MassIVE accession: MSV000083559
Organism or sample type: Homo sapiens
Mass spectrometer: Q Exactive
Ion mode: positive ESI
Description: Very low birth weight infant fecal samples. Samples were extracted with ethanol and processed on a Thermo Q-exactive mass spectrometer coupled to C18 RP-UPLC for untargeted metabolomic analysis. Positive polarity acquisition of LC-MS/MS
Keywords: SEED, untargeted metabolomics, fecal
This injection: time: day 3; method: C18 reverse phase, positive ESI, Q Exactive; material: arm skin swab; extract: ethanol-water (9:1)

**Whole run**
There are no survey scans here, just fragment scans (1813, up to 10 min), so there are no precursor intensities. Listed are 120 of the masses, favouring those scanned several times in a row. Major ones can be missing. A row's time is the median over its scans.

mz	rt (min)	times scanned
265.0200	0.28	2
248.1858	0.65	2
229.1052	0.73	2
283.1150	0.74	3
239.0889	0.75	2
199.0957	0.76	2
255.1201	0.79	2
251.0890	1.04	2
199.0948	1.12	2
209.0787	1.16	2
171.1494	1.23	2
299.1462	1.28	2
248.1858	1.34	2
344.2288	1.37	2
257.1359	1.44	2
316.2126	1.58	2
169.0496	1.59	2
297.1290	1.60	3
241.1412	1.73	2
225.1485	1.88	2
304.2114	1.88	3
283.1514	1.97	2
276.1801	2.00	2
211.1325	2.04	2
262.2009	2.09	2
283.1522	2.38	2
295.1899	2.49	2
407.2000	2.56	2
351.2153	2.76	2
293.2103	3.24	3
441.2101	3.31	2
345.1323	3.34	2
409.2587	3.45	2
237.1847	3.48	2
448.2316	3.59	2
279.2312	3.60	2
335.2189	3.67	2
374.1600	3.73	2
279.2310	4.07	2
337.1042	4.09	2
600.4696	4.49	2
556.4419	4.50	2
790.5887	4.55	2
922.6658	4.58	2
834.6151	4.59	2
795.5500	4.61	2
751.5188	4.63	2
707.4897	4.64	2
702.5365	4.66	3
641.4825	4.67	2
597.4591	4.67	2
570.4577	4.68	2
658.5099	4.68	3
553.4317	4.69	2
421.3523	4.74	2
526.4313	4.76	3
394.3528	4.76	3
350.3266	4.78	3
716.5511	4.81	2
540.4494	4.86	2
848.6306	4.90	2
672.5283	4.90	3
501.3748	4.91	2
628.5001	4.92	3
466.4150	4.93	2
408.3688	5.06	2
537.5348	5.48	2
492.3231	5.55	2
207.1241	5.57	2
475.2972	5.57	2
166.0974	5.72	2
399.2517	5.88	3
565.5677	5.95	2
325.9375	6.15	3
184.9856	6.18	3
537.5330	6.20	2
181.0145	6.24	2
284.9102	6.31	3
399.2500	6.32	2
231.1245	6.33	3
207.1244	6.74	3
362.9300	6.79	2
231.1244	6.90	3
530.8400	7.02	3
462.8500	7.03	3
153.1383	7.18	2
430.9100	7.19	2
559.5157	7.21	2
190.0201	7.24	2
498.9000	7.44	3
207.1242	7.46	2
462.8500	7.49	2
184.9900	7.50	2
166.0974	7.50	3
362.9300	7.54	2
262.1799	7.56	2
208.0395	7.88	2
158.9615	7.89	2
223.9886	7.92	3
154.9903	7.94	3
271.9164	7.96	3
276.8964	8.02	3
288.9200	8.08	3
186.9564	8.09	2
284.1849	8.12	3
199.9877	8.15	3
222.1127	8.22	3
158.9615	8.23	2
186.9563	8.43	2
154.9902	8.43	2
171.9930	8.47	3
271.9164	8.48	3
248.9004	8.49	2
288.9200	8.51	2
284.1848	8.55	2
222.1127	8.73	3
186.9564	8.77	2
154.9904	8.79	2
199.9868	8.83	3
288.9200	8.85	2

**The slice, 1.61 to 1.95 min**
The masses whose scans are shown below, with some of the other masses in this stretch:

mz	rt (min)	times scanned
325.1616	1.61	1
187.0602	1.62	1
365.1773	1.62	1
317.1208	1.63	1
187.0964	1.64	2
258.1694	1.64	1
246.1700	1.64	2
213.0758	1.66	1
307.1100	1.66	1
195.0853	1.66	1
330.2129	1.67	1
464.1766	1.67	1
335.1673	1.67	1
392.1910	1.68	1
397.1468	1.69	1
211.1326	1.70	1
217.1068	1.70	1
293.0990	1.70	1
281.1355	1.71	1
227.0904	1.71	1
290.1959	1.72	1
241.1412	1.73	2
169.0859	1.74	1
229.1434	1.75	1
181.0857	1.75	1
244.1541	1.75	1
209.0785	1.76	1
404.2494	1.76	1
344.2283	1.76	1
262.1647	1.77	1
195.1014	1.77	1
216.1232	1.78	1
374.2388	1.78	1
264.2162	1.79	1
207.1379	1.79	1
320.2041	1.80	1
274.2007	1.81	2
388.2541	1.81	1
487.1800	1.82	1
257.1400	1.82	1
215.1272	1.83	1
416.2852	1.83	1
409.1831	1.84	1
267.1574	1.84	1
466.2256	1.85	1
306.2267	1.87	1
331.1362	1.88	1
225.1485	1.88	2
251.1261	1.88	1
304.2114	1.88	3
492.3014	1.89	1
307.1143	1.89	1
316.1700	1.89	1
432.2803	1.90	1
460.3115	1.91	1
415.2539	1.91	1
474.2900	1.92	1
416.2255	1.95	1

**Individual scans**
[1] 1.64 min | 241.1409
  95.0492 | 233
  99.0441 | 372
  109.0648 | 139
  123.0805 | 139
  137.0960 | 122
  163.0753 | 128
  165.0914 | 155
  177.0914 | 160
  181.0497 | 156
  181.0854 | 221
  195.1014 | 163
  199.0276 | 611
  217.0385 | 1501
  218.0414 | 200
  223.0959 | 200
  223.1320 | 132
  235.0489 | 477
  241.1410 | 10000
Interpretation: Tentative composition C11H22NaO4+. This ion alone may not settle the call.

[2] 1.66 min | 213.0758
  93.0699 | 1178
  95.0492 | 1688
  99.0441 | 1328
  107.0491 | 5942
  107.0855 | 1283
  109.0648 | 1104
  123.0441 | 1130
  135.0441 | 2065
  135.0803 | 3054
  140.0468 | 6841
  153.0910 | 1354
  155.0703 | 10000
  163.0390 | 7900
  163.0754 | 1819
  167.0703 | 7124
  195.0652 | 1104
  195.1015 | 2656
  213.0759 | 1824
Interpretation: [M+H]+ of C10H12O5; best candidate, uncertain: Danielone, COc1cc(C(=O)CO)cc(OC)c1O. Confidence 0.67.
Peak formulas, by exact mass:
  213.0759 = C10H13O5+ precursor
  195.0652 = C10H11O4+
  167.0703 = C9H11O3+
  163.0390 = C9H7O3+
  155.0703 = C8H11O3+
  140.0468 = C7H8O3+•
  135.0803 = C9H11O+
  135.0441 = C8H7O2+
  123.0441 = C7H7O2+
  109.0648 = C7H9O+
  107.0855 = C8H11+
  107.0491 = C7H7O+
  99.0441 = C5H7O2+
  95.0492 = C6H7O+
  93.0699 = C7H9+
Ranked candidates for C10H12O5 [M+H]+:
  Danielone, COc1cc(C(=O)CO)cc(OC)c1O, p=67%
  none of these, p=33%

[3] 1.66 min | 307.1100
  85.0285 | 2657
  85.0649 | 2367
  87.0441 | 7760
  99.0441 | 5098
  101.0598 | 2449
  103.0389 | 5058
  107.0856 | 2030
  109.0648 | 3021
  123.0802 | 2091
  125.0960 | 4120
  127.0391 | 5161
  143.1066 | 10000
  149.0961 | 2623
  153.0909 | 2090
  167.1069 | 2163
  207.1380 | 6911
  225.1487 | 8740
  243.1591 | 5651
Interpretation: Fragments with one fitting formula: 107.0856 C8H11+, 103.0389 C4H7O3+, 87.0441 C4H7O2+, 85.0285 C4H5O2+. Formula: undetermined. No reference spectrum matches.

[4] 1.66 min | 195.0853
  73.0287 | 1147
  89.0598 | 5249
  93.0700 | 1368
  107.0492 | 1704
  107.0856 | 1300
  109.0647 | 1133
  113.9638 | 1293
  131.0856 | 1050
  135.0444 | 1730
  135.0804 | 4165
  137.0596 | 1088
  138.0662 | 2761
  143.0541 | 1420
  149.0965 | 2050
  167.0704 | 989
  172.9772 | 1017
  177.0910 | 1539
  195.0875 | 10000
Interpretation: Fragments with one fitting formula: 149.0965 C10H13O+, 131.0856 C10H11+, 107.0856 C8H11+, 93.0700 C7H9+, 89.0598 C4H9O2+, 73.0287 C3H5O2+. Possible markers: 89.0598 (polyethylene glycol unit). Formula: undetermined. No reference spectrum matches.

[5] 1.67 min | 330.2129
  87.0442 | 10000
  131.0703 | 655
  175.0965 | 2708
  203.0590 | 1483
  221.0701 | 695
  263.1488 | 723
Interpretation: Tentative composition C13H32NO8+. This ion alone may not settle the call. Confidence 0.87.
Peak formulas, by exact mass:
  263.1488 = C12H23O6+
  175.0965 = C8H15O4+
  131.0703 = C6H11O3+
  87.0442 = C4H7O2+

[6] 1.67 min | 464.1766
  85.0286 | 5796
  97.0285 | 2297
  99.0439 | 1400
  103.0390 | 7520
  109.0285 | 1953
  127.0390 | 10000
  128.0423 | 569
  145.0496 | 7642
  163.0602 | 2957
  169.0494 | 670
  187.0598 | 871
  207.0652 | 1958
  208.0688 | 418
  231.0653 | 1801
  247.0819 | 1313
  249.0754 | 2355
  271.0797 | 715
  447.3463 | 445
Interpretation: [M+NH4]+ of C19H26O12; a weak lead is COc1cc(OC2OC(COC(=O)CC(C)(O)CC(=O)O)C(O)C(O)C2O)ccc1O or something close to it. Confidence 0.51.
Peak formulas, by exact mass:
  271.0797 = C12H15O7+
  249.0754 = C13H13O5+
  247.0819 = C10H15O7+
  231.0653 = C13H11O4+
  207.0652 = C11H11O4+
  187.0598 = C8H11O5+
  169.0494 = C8H9O4+
  163.0602 = C6H11O5+
  145.0496 = C6H9O4+
  127.0390 = C6H7O3+
  109.0285 = C6H5O2+
  103.0390 = C4H7O3+
  99.0439 = C5H7O2+
  97.0285 = C5H5O2+
  85.0286 = C4H5O2+
Ranked candidates for C19H26O12 [M+NH4]+:
  COc1cc(OC2OC(COC(=O)CC(C)(O)CC(=O)O)C(O)C(O)C2O)ccc1O, p=28%
  none of these, p=72%

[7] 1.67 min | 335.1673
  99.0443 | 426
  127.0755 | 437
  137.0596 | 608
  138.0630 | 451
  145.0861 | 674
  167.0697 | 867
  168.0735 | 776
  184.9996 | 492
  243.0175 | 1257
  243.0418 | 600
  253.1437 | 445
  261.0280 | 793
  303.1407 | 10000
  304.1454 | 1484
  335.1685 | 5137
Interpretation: Tentative composition C13H28NaO8+. Confidence 0.51.
Peak formulas, by exact mass:
  335.1685 = C13H28NaO8+ precursor
  303.1407 = C12H24NaO7+
  167.0697 = C9H11O3+
  145.0861 = C7H13O3+
  137.0596 = C8H9O2+
  127.0755 = C7H11O2+
  99.0443 = C5H7O2+

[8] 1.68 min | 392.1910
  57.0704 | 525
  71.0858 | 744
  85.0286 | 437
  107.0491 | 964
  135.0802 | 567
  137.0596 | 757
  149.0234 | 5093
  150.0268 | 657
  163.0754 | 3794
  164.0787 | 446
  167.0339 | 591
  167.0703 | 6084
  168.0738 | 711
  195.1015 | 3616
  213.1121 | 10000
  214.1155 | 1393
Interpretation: [M+NH4]+ of C17H26O9; a weak lead is Dihydrosyringin, COc1cc(CCCO)cc(OC)c1OC1OC(CO)C(O)C(O)C1O or something close to it. Confidence 0.62.
Peak formulas, by exact mass:
  213.1121 = C11H17O4+
  195.1015 = C11H15O3+
  167.0703 = C9H11O3+
  167.0339 = C8H7O4+
  163.0754 = C10H11O2+
  149.0234 = C8H5O3+
  137.0596 = C8H9O2+
  135.0802 = C9H11O+
  107.0491 = C7H7O+
  85.0286 = C4H5O2+
  71.0858 = C5H11+
  57.0704 = C4H9+

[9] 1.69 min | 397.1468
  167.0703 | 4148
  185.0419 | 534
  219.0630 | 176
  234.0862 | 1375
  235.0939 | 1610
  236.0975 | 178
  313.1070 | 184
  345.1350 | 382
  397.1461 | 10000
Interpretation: Elutes with scan 8, and the two masses fit one molecule, C17H26O9, as [M+NH4]+ there and [M+Na]+ here. [M+Na]+ of C17H26O9; a weak lead is Dihydrosyringin, COc1cc(CCCO)cc(OC)c1OC1OC(CO)C(O)C(O)C1O or something close to it. Confidence 0.51.
Peak formulas, by exact mass:
  397.1461 = C17H26NaO9+ precursor
  235.0939 = C11H16NaO4+
  234.0862 = C11H15NaO4+•
  219.0630 = C10H12NaO4+
  185.0419 = C6H10NaO5+
  167.0703 = C9H11O3+
Ranked candidates for C17H26O9 [M+Na]+:
  Dihydrosyringin, COc1cc(CCCO)cc(OC)c1OC1OC(CO)C(O)C(O)C1O, p=41%
  none of these, p=59%

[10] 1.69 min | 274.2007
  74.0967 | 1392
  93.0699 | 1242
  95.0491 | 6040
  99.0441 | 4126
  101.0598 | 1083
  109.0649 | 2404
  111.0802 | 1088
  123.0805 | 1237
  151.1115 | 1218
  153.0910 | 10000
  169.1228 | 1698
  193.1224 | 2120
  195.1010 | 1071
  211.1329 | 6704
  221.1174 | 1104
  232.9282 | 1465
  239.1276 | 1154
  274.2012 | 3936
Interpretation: Tentative composition C14H28NO4+. Confidence 0.69.
Peak formulas, by exact mass:
  274.2012 = C14H28NO4+ precursor
  211.1329 = C12H19O3+
  193.1224 = C12H17O2+
  169.1228 = C10H17O2+
  123.0805 = C8H11O+
  111.0802 = C7H11O+
  109.0649 = C7H9O+
  101.0598 = C5H9O2+
  99.0441 = C5H7O2+
  95.0491 = C6H7O+
  93.0699 = C7H9+

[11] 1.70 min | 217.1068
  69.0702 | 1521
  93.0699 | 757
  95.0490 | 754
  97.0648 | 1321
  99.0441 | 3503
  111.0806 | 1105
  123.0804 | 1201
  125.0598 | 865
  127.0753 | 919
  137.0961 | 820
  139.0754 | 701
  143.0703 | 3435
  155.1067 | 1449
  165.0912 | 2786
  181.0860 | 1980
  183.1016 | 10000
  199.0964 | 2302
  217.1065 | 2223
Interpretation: C10H17O5+; most likely C10H16O5 as [M+H]+. No structure assigned. A better scan would help confirm this. Confidence 0.76.
Peak formulas, by exact mass:
  217.1065 = C10H17O5+ precursor
  199.0964 = C10H15O4+
  181.0860 = C10H13O3+
  155.1067 = C9H15O2+
  143.0703 = C7H11O3+
  139.0754 = C8H11O2+
  137.0961 = C9H13O+
  127.0753 = C7H11O2+
  125.0598 = C7H9O2+
  123.0804 = C8H11O+
  111.0806 = C7H11O+
  99.0441 = C5H7O2+
  97.0648 = C6H9O+
  95.0490 = C6H7O+
  93.0699 = C7H9+
  69.0702 = C5H9+

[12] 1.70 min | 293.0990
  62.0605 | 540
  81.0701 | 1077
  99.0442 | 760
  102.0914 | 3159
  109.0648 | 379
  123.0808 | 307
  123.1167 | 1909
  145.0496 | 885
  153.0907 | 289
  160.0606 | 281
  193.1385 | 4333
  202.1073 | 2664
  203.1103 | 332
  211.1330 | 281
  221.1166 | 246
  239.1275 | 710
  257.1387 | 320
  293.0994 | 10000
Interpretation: Tentative composition C13H18NaO6+. This ion alone may not settle the call.

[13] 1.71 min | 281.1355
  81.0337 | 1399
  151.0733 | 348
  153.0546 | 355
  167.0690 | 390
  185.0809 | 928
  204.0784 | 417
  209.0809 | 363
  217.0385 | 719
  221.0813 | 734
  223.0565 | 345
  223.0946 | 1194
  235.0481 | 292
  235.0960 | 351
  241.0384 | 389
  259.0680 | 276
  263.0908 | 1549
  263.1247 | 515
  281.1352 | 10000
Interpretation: C13H22NaO5+; most likely C13H22O5 as [M+Na]+. No structure assigned.

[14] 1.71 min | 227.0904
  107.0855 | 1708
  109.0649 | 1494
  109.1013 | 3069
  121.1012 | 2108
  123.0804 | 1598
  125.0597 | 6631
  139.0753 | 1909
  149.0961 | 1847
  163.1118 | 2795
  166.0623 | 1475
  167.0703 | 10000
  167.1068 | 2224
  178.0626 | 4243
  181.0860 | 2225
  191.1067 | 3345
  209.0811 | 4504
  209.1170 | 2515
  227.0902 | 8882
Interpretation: C11H15O5+; most likely C11H14O5 as [M+H]+. No structure assigned. Confidence 0.84.
Peak formulas, by exact mass:
  227.0902 = C11H15O5+ precursor
  209.0811 = C11H13O4+
  181.0860 = C10H13O3+
  178.0626 = C10H10O3+•
  167.0703 = C9H11O3+
  166.0623 = C9H10O3+•
  149.0961 = C10H13O+
  139.0753 = C8H11O2+
  125.0597 = C7H9O2+
  123.0804 = C8H11O+
  121.1012 = C9H13+
  109.1013 = C8H13+
  109.0649 = C7H9O+
  107.0855 = C8H11+

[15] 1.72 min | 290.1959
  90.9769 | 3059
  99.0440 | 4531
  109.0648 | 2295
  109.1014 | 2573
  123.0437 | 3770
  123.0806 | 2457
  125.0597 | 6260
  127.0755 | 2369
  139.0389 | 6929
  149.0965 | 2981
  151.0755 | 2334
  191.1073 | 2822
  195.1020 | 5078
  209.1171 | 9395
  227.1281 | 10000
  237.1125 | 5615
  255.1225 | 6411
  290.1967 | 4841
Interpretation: Tentative composition C14H28NO5+. A better scan would help confirm this. Confidence 0.74.
Peak formulas, by exact mass:
  290.1967 = C14H28NO5+ precursor
  227.1281 = C12H19O4+
  209.1171 = C12H17O3+
  195.1020 = C11H15O3+
  191.1073 = C12H15O2+
  151.0755 = C9H11O2+
  149.0965 = C10H13O+
  139.0389 = C7H7O3+
  127.0755 = C7H11O2+
  125.0597 = C7H9O2+
  123.0806 = C8H11O+
  123.0437 = C7H7O2+
  109.1014 = C8H13+
  109.0648 = C7H9O+
  99.0440 = C5H7O2+

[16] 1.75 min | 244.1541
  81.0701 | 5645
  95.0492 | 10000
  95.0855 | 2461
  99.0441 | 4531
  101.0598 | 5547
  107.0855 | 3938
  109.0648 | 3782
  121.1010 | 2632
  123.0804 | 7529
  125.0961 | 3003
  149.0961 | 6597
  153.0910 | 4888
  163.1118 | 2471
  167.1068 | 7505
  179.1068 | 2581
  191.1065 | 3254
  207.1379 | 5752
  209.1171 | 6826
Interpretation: C12H22NO4+; most likely C12H18O4 as [M+NH4]+. No structure assigned. Confidence 0.86.
Peak formulas, by exact mass:
  209.1171 = C12H17O3+
  191.1065 = C12H15O2+
  179.1068 = C11H15O2+
  167.1068 = C10H15O2+
  163.1118 = C11H15O+
  153.0910 = C9H13O2+
  149.0961 = C10H13O+
  125.0961 = C8H13O+
  123.0804 = C8H11O+
  121.1010 = C9H13+
  109.0648 = C7H9O+
  107.0855 = C8H11+
  101.0598 = C5H9O2+
  99.0441 = C5H7O2+
  95.0855 = C7H11+
  95.0492 = C6H7O+
  81.0701 = C6H9+

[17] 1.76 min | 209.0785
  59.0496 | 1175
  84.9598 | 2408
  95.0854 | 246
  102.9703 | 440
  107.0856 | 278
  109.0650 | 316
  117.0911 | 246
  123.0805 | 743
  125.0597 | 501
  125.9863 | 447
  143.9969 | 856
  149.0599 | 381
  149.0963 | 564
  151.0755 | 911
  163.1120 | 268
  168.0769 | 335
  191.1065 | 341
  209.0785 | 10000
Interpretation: Appears at about the same time as scan 14, and the two masses fit one molecule, C11H14O5, as [M+H]+ there and [M+H-H2O]+ here. From this scan alone: Tentative composition C9H14NaO4+. This spectrum alone may not be enough to confirm it.

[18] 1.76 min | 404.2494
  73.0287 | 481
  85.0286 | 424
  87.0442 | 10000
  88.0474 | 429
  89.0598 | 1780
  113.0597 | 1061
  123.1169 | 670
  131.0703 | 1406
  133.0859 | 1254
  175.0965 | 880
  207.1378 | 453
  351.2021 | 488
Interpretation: Tentative composition C16H38NO10+. This ion alone may not settle the call. Confidence 0.80.
Peak formulas, by exact mass:
  351.2021 = C16H31O8+
  207.1378 = C13H19O2+
  175.0965 = C8H15O4+
  133.0859 = C6H13O3+
  131.0703 = C6H11O3+
  123.1169 = C9H15+
  113.0597 = C6H9O2+
  89.0598 = C4H9O2+
  87.0442 = C4H7O2+
  85.0286 = C4H5O2+
  73.0287 = C3H5O2+

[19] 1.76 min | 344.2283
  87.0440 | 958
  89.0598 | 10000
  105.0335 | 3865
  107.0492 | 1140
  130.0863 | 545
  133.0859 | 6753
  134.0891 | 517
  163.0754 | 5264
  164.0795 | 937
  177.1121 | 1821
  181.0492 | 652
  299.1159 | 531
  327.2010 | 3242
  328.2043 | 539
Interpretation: Likely heptaethylene glycol, OCCOCCOCCOCCOCCOCCOCCO (C14H30O8, [M+NH4]+). Confidence 0.87. Class: Organooxygen compounds.
Peak formulas, by exact mass:
  327.2010 = C14H31O8+
  177.1121 = C8H17O4+
  163.0754 = C10H11O2+
  133.0859 = C6H13O3+
  107.0492 = C7H7O+
  105.0335 = C7H5O+
  89.0598 = C4H9O2+
  87.0440 = C4H7O2+
Ranked candidates for C14H30O8 [M+NH4]+:
  heptaethylene glycol, OCCOCCOCCOCCOCCOCCOCCO, p=87%
  none of these, p=13%

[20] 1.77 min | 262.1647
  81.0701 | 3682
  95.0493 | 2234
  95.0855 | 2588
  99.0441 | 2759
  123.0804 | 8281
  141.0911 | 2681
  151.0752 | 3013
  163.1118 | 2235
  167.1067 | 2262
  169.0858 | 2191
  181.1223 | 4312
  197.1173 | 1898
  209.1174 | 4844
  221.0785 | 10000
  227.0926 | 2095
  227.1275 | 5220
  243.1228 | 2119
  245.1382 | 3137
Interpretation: C12H24NO5+; most likely C12H20O5 as [M+NH4]+. No structure assigned. Confidence 0.94.
Peak formulas, by exact mass:
  245.1382 = C12H21O5+
  227.1275 = C12H19O4+
  209.1174 = C12H17O3+
  197.1173 = C11H17O3+
  181.1223 = C11H17O2+
  169.0858 = C9H13O3+
  167.1067 = C10H15O2+
  163.1118 = C11H15O+
  151.0752 = C9H11O2+
  141.0911 = C8H13O2+
  123.0804 = C8H11O+
  99.0441 = C5H7O2+
  95.0855 = C7H11+
  95.0493 = C6H7O+
  81.0701 = C6H9+

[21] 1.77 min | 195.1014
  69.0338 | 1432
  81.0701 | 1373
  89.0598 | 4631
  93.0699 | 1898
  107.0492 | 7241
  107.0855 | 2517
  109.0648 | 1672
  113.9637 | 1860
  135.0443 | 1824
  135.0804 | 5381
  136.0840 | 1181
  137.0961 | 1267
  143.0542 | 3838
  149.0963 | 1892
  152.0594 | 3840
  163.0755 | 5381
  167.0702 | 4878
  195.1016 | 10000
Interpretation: C11H15O3+; most likely C11H14O3 as [M+H]+. No structure assigned. Confidence 0.81.
Peak formulas, by exact mass:
  195.1016 = C11H15O3+ precursor
  167.0702 = C9H11O3+
  163.0755 = C10H11O2+
  149.0963 = C10H13O+
  137.0961 = C9H13O+
  135.0804 = C9H11O+
  135.0443 = C8H7O2+
  109.0648 = C7H9O+
  107.0855 = C8H11+
  107.0492 = C7H7O+
  93.0699 = C7H9+
  81.0701 = C6H9+
  69.0338 = C4H5O+

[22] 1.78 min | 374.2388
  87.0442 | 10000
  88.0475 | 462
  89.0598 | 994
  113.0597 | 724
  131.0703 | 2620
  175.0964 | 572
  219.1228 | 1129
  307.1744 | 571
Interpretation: Tentative composition C15H36NO9+. Confidence 0.66.
Peak formulas, by exact mass:
  307.1744 = C14H27O7+
  175.0964 = C8H15O4+
  131.0703 = C6H11O3+
  113.0597 = C6H9O2+
  89.0598 = C4H9O2+
  87.0442 = C4H7O2+
Ranked candidates for C15H32O9 [M+NH4]+:
  COC(O)COCCOCCOCCOCCOCCOCCO, p=41%
  none of these, p=59%

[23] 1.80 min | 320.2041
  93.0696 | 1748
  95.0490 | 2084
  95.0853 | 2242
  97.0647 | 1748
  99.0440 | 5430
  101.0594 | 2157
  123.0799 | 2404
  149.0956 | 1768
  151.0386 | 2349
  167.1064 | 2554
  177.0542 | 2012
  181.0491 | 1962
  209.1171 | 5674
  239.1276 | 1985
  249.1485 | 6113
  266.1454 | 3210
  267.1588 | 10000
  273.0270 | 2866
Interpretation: C15H30NO6+; most likely C15H26O6 as [M+NH4]+. No structure assigned. Confidence 0.91.
Peak formulas, by exact mass:
  267.1588 = C15H23O4+
  249.1485 = C15H21O3+
  239.1276 = C13H19O4+
  209.1171 = C12H17O3+
  167.1064 = C10H15O2+
  151.0386 = C8H7O3+
  149.0956 = C10H13O+
  123.0799 = C8H11O+
  101.0594 = C5H9O2+
  99.0440 = C5H7O2+
  97.0647 = C6H9O+
  95.0853 = C7H11+
  95.0490 = C6H7O+
  93.0696 = C7H9+

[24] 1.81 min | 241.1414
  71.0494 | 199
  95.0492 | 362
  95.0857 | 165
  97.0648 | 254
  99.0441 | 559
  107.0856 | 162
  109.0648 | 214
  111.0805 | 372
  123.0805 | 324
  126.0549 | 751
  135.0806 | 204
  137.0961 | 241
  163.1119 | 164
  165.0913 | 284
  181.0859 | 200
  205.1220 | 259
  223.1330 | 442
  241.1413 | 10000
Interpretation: Appears at about the same time as scan 13, and the two masses fit one molecule, C13H22O5, as [M+Na]+ there and [M+H-H2O]+ here. From this scan alone: C11H22NaO4+; most likely C11H22O4 as [M+Na]+. No structure assigned. This ion alone may not settle the call. Confidence 0.71.
Peak formulas, by exact mass:
  241.1413 = C11H22NaO4+ precursor
  163.1119 = C11H15O+
  137.0961 = C9H13O+
  135.0806 = C9H11O+
  123.0805 = C8H11O+
  111.0805 = C7H11O+
  109.0648 = C7H9O+
  107.0856 = C8H11+
  99.0441 = C5H7O2+
  97.0648 = C6H9O+
  95.0857 = C7H11+
  95.0492 = C6H7O+
  71.0494 = C4H7O+

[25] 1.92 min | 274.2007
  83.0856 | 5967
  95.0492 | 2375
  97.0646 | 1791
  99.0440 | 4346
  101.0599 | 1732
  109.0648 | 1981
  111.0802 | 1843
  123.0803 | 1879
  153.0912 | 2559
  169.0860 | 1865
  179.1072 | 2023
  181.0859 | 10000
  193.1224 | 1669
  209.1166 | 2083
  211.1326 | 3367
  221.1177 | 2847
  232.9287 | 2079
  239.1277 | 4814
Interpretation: Tentative composition C14H28NO4+. Confidence 0.81.
Peak formulas, by exact mass:
  211.1326 = C12H19O3+
  193.1224 = C12H17O2+
  179.1072 = C11H15O2+
  123.0803 = C8H11O+
  111.0802 = C7H11O+
  109.0648 = C7H9O+
  101.0599 = C5H9O2+
  99.0440 = C5H7O2+
  97.0646 = C6H9O+
  95.0492 = C6H7O+
  83.0856 = C6H11+

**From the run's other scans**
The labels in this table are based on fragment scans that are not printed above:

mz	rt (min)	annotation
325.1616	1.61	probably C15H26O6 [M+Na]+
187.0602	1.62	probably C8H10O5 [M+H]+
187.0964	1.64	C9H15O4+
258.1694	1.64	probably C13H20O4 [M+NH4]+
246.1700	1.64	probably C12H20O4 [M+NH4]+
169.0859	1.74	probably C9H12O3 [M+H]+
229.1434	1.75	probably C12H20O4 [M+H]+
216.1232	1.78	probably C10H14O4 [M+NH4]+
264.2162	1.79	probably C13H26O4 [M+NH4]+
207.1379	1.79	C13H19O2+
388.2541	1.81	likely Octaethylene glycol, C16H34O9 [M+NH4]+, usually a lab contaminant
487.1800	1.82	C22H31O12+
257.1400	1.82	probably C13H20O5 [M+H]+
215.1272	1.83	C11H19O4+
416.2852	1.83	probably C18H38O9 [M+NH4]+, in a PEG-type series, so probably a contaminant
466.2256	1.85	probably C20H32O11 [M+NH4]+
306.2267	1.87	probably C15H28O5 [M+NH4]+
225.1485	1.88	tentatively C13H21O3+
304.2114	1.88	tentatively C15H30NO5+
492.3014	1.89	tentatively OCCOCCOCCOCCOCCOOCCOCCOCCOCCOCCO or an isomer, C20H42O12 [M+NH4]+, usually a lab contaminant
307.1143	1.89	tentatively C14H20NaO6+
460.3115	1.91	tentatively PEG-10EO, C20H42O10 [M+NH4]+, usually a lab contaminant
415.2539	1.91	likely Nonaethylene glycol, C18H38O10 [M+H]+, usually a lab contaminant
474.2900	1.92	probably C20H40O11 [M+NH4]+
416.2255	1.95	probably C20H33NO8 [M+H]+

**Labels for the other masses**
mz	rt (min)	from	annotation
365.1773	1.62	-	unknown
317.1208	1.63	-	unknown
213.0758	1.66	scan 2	tentatively Danielone, C10H12O5 [M+H]+
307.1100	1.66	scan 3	unknown
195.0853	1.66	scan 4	unknown
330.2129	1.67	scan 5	tentatively C13H32NO8+, in a PEG-type series, so probably a contaminant
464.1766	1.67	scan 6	tentatively COc1cc(OC2OC(COC(=O)CC(C)(O)CC(=O)O)C(O)C(O)C2O)ccc1O or an isomer, C19H26O12 [M+NH4]+
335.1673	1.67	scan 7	tentatively C13H28NaO8+
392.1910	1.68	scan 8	tentatively Dihydrosyringin or an isomer, C17H26O9 [M+NH4]+
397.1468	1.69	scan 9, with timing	probably [M+Na]+ of the molecule that gives 392.1910 (tentatively Dihydrosyringin or an isomer)
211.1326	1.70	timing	probably [M+H-H2O]+ of the molecule that gives 229.1434 (C12H20O4)
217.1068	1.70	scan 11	probably C10H16O5 [M+H]+
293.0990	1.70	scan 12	tentatively C13H18NaO6+
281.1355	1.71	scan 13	probably C13H22O5 [M+Na]+
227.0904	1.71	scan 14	probably C11H14O5 [M+H]+
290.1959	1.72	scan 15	tentatively C14H28NO5+
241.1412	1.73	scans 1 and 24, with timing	probably C11H22O4 [M+Na]+, though it may just be [M+H-H2O]+ of the molecule that gives 281.1355 (C13H22O5)
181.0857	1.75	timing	probably [M+H-2H2O]+ of the molecule that gives 217.1068 (C10H16O5)
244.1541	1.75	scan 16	probably C12H18O4 [M+NH4]+
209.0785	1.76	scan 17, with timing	tentatively C9H14NaO4+, though it may just be [M+H-H2O]+ of the molecule that gives 227.0904 (C11H14O5)
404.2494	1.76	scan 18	tentatively C16H38NO10+, in a PEG-type series, so probably a contaminant
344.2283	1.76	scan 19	likely heptaethylene glycol, C14H30O8 [M+NH4]+, usually a lab contaminant
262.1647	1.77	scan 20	probably C12H20O5 [M+NH4]+
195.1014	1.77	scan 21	probably C11H14O3 [M+H]+
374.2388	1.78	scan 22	tentatively C15H36NO9+, in a PEG-type series, so probably a contaminant
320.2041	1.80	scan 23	probably C15H26O6 [M+NH4]+
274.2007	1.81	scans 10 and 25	tentatively C14H28NO4+
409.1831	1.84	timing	probably [M+K]+ of the molecule that gives 388.2541 (likely Octaethylene glycol), usually a lab contaminant
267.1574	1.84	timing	probably [M+H-2H2O]+ of the molecule that gives 320.2041 (C15H26O6)
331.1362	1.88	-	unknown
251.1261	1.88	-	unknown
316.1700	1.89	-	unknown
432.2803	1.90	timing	probably [M+NH4]+ of the molecule that gives 415.2539 (likely Nonaethylene glycol), usually a lab contaminant

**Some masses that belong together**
- At 1.68 min, 2 masses probably come from one molecule, tentatively Dihydrosyringin or an isomer (C17H26O9): 392.1910 [M+NH4]+ and 397.1468 [M+Na]+.
- At 1.70 min, 2 masses probably come from one molecule, C10H16O5: 217.1068 [M+H]+ and 181.0857 [M+H-2H2O]+.
- At 1.75 min, 2 masses probably come from one molecule, C12H20O4: 229.1434 [M+H]+ and 211.1326 [M+H-H2O]+.
- At 1.80 min, 2 masses probably come from one molecule, C15H26O6: 320.2041 [M+NH4]+ and 267.1574 [M+H-2H2O]+.
- At 1.81 min, 2 masses probably come from one molecule, likely Octaethylene glycol (C16H34O9), usually a lab contaminant: 388.2541 [M+NH4]+ and 409.1831 [M+K]+.
- At 1.91 min, 2 masses probably come from one molecule, likely Nonaethylene glycol (C18H38O10), usually a lab contaminant: 415.2539 [M+H]+ and 432.2803 [M+NH4]+.